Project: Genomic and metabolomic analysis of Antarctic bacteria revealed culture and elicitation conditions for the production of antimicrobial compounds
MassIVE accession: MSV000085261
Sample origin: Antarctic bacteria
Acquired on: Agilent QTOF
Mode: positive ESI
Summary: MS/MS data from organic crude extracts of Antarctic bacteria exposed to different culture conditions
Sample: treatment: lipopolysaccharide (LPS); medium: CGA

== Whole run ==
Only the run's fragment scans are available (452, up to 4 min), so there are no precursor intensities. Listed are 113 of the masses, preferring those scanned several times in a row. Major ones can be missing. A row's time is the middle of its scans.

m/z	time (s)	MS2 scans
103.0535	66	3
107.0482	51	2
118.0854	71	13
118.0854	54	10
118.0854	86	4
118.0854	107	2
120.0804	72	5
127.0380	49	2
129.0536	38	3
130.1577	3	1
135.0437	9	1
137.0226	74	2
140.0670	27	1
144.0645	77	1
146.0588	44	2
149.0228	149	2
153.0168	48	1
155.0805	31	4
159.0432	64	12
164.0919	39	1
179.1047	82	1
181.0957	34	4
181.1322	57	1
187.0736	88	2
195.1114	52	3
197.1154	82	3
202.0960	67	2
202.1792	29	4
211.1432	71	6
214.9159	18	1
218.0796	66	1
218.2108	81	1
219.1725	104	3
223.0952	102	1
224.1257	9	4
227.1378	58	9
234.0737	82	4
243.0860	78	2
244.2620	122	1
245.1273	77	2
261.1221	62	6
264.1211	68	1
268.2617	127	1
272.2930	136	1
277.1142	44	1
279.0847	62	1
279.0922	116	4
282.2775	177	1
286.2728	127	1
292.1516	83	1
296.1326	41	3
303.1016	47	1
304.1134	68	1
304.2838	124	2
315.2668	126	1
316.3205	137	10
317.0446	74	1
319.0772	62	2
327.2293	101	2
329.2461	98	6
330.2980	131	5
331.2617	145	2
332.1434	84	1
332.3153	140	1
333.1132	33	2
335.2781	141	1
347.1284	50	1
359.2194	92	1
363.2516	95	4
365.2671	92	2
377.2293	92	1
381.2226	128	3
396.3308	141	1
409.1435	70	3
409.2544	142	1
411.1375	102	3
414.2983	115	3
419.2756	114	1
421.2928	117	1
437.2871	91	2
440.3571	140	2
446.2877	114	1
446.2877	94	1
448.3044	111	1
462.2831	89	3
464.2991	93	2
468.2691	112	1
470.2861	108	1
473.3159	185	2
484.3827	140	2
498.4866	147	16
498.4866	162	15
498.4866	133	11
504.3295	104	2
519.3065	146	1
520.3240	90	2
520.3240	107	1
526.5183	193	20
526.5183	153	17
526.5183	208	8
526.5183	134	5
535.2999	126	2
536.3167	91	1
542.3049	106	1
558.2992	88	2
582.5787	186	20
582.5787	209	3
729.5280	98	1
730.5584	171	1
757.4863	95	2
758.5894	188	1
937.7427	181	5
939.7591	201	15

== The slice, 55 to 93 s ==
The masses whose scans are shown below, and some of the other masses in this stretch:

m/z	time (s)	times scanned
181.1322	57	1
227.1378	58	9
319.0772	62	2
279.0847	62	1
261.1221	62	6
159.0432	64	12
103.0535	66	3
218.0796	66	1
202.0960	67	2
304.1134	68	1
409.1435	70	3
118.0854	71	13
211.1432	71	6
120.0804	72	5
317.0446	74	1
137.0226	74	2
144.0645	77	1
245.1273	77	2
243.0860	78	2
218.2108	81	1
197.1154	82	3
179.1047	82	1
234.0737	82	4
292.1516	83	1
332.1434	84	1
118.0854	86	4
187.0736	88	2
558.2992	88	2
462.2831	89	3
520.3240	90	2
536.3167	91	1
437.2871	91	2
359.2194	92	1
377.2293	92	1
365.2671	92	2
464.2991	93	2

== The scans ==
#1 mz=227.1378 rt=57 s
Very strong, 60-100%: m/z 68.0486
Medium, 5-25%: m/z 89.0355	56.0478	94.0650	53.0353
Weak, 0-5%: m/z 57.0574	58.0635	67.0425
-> Likely formula C11H18N2O3 ([M+H]+, ion C11H19N2O3+). (p = 0.94).
Assigned peaks:
- 94.0650: C6H8N+
- 89.0355: C2H5N2O2+
- 68.0486: C4H6N+
- 56.0478: C3H6N+
Candidates for C11H18N2O3 [M+H]+, with the chance of each:
- CC(C)CC1NC(=O)C2C(O)CCN2C1=O 10%
- cyclo(L-Leu-L-4-Hyp), CC(C)CC1NC(=O)C2CC(O)CN2C1=O 9%
- CCC(C)C1NC(=O)C2C(O)CCN2C1=O 6%
- CCC(C)C1NC(=O)C2CC(O)CN2C1=O 4%
- other 71%

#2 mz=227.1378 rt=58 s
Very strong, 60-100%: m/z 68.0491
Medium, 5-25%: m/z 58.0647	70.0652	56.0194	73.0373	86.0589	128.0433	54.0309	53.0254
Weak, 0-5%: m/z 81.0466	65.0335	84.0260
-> Likely formula C11H18N2O3 ([M+H]+, ion C11H19N2O3+). (p = 0.93). Class: Carboxylic acids and derivatives.
Assigned peaks:
- 86.0589: C4H8NO+
- 70.0652: C4H8N+
- 68.0491: C4H6N+
- 58.0647: C3H8N+
Candidates for C11H18N2O3 [M+H]+, with the chance of each:
- cyclo(L-Leu-L-4-Hyp), CC(C)CC1NC(=O)C2CC(O)CN2C1=O 8%
- CC(C)CC1NC(=O)C2C(O)CCN2C1=O 4%
- other 88%

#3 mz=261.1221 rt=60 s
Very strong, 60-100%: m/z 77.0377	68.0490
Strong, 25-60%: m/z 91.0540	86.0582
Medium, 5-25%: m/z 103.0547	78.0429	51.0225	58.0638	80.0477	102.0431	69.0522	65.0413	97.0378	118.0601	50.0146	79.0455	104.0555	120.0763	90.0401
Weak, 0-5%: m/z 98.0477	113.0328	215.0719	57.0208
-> Likely formula C14H16N2O3 ([M+H]+, ion C14H17N2O3+). (p = 0.98).
Assigned peaks:
- 113.0328: C4H5N2O2+
- 103.0547: C8H7+
- 97.0378: C4H5N2O+
- 91.0540: C7H7+
- 86.0582: C4H8NO+
- 80.0477: C5H6N+
- 77.0377: C6H5+
- 68.0490: C4H6N+
- 58.0638: C3H8N+
- 51.0225: C4H3+
Candidates for C14H16N2O3 [M+H]+, with the chance of each:
- cyclo(Phe-4-Hyp), O=C1C(Cc2ccccc2)N=C(O)C2CC(O)CN12 34%
- cyclo(-L-Phe-D-6-Hyp), O=C1C(Cc2ccccc2)N=C(O)C2(O)CCCN12 7%
- CC12CCC(=O)N1C(Cc1ccccc1)C(=O)N2O 6%
- O=C1NC(Cc2ccccc2)C(=O)N2CCC(O)C12 5%
- other 48%

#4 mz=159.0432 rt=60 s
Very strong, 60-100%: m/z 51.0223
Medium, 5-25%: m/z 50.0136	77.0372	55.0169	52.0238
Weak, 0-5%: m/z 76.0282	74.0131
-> Ion formula C10H7O2+; adduct and structure open. (p = 1.00).
Assigned peaks:
- 77.0372: C6H5+
- 55.0169: C3H3O+
- 51.0223: C4H3+

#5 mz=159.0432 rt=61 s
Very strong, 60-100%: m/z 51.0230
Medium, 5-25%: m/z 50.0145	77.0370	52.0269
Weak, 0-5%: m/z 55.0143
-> Ion formula C10H7O2+; adduct and structure open. (p = 1.00).
Assigned peaks:
- 77.0370: C6H5+
- 51.0230: C4H3+

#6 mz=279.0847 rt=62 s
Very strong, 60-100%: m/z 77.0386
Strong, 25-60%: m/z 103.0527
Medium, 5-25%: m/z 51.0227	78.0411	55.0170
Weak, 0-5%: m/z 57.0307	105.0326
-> Likely formula C14H14O6 ([M+H]+, ion C14H15O6+). (p = 0.73).
Assigned peaks:
- 103.0527: C8H7+
- 77.0386: C6H5+
- 55.0170: C3H3O+
- 51.0227: C4H3+

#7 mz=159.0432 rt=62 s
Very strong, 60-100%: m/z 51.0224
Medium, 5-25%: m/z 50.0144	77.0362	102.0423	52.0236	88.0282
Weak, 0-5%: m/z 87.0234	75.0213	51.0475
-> Ion formula C10H7O2+; adduct and structure open. (p = 1.00).
Assigned peaks:
- 51.0224: C4H3+
Candidates for C10H6O2 [M+H]+, with the chance of each:
- 4-oxo-4-phenylbut-2-ynal, O=CC#CC(=O)c1ccccc1 6%
- 1,4-Naphthoquinone, O=C1C=CC(=O)c2ccccc21 4%
- other 90%

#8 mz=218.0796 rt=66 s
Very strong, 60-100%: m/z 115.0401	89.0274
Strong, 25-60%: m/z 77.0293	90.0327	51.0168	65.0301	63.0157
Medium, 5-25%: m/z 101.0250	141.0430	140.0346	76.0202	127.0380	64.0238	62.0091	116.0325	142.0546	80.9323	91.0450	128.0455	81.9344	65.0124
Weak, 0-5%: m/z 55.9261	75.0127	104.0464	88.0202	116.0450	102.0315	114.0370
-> Mass differences fit C6H6 to 140.0346.

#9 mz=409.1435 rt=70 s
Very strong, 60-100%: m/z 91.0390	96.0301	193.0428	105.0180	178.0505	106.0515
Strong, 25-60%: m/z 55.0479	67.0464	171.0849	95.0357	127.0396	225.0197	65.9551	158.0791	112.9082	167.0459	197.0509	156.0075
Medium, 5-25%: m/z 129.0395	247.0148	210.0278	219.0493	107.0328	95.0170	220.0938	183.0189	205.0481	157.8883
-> By mass alone: 105.0180 C3H5O4+.

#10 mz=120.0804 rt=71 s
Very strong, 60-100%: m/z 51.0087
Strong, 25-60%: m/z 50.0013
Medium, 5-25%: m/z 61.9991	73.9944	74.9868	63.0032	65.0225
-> Ion formula C8H10N+; adduct and structure open. (p = 0.99).
Assigned peaks:
- 50.0013: C3N+

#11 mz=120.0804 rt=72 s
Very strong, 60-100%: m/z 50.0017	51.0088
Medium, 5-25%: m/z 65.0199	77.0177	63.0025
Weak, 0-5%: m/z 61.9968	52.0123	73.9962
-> Ion formula C8H10N+; adduct and structure open. (p = 0.99).
Assigned peaks:
- 50.0017: C3N+

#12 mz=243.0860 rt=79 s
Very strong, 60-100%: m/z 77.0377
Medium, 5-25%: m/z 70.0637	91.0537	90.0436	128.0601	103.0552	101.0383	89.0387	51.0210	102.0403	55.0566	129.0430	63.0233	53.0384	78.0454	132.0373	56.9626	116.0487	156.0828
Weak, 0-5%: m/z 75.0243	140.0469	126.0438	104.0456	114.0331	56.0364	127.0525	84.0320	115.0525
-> [M+H]+ of C12H10N4O2: lumichrome, Cc1cc2nc3[nH]c(=O)[nH]c(=O)c3nc2cc1C. (p = 0.93).
Assigned peaks:
- 129.0430: C8H5N2+
- 127.0525: C10H7+
- 116.0487: C8H6N+
- 103.0552: C8H7+
- 101.0383: C8H5+
- 91.0537: C7H7+
- 89.0387: C7H5+
- 77.0377: C6H5+ phenyl
- 63.0233: C5H3+
- 53.0384: C4H5+
Candidates for C12H10N4O2 [M+H]+, with the chance of each:
- lumichrome, Cc1cc2nc3[nH]c(=O)[nH]c(=O)c3nc2cc1C 93%
- other 7%

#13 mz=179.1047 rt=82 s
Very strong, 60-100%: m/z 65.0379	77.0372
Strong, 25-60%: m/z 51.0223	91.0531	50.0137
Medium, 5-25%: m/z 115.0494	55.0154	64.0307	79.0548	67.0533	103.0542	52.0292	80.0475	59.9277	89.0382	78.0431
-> Ion formula C11H15O2+; adduct and structure open. (p = 0.99).
Assigned peaks:
- 103.0542: C8H7+
- 91.0531: C7H7+
- 89.0382: C7H5+
- 79.0548: C6H7+
- 77.0372: C6H5+
- 67.0533: C5H7+
- 65.0379: C5H5+
- 51.0223: C4H3+

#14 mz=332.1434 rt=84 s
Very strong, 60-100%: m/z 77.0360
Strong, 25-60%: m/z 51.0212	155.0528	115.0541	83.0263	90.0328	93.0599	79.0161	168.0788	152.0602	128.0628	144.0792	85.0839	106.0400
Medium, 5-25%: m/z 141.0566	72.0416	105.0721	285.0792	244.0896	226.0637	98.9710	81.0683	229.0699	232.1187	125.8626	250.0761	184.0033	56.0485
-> By mass alone: 115.0541 C9H7+, 56.0485 C3H6N+.

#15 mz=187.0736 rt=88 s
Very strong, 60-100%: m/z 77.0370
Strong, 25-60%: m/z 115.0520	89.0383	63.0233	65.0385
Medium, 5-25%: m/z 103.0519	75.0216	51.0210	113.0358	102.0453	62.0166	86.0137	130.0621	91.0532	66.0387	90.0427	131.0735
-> Tentative composition C12H11O2+. (p = 0.51).
Assigned peaks:
- 91.0532: C7H7+
- 89.0383: C7H5+
- 77.0370: C6H5+
- 65.0385: C5H5+
- 63.0233: C5H3+

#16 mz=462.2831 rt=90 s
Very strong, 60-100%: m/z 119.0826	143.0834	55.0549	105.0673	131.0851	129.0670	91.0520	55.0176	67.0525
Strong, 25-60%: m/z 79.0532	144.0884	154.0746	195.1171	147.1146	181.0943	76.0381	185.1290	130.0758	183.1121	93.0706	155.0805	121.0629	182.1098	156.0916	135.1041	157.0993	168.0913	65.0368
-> Tentative composition C26H40NO6+. (p = 0.81).
Assigned peaks:
- 195.1171: C15H15+
- 157.0993: C12H13+
- 131.0851: C10H11+
- 121.0629: C8H9O+
- 93.0706: C7H9+
- 79.0532: C6H7+
- 67.0525: C5H7+
- 65.0368: C5H5+
- 55.0549: C4H7+
- 55.0176: C3H3O+

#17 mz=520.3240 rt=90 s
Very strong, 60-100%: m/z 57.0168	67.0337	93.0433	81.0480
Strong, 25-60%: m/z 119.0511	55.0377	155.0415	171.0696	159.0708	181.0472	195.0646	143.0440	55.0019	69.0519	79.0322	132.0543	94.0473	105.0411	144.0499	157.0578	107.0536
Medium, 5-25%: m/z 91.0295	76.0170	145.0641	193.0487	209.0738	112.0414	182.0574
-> Tentative composition C29H46NO7+. Another ion of the same compound would help confirm this. Some main peaks are unassigned, so the spectrum may be mixed.

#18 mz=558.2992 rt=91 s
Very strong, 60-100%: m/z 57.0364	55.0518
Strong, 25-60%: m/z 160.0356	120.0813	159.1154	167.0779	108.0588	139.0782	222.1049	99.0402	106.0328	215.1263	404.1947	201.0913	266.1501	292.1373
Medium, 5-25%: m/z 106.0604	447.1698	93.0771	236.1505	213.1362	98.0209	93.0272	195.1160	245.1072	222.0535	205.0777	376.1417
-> Tentative composition C29H45NNaO8+. Another ion of the same compound would help confirm this. (p = 0.71).
Assigned peaks:
- 376.1417: C19H22NO7+
- 266.1501: C16H21NNaO+
- 236.1505: C10H22NO5+
- 201.0913: C13H13O2+
- 195.1160: C15H15+
- 160.0356: C7H7NNaO2+
- 120.0813: C8H10N+
- 99.0402: C3H8NaO2+
- 98.0209: C2H5NNaO2+

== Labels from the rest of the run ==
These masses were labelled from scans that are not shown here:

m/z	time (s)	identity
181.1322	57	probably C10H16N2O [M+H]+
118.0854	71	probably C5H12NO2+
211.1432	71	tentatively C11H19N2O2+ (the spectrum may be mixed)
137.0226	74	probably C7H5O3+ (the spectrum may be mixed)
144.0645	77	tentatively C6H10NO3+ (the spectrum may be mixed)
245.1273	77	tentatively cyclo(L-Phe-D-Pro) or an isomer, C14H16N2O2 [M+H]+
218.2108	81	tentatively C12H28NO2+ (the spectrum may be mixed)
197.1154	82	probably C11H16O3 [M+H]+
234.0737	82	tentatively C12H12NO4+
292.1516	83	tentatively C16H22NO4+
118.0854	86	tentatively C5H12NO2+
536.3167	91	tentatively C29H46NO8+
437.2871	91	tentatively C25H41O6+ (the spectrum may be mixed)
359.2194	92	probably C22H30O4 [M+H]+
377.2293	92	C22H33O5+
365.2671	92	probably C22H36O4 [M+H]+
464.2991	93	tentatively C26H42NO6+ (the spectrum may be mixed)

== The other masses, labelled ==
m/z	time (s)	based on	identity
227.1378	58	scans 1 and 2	probably C11H18N2O3 [M+H]+
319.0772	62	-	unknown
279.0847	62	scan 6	probably C14H14O6 [M+H]+
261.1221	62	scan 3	probably C14H16N2O3 [M+H]+
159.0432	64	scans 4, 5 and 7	C10H7O2+
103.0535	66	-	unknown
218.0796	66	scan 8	unknown
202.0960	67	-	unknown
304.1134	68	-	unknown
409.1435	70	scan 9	unknown
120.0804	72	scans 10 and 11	C8H10N+
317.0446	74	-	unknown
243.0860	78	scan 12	lumichrome, C12H10N4O2 [M+H]+
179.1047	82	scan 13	C11H15O2+
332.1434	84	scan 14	unknown
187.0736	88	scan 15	tentatively C12H11O2+
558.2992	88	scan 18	tentatively C29H45NNaO8+
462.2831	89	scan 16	tentatively C26H40NO6+
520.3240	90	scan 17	tentatively C29H46NO7+ (the spectrum may be mixed)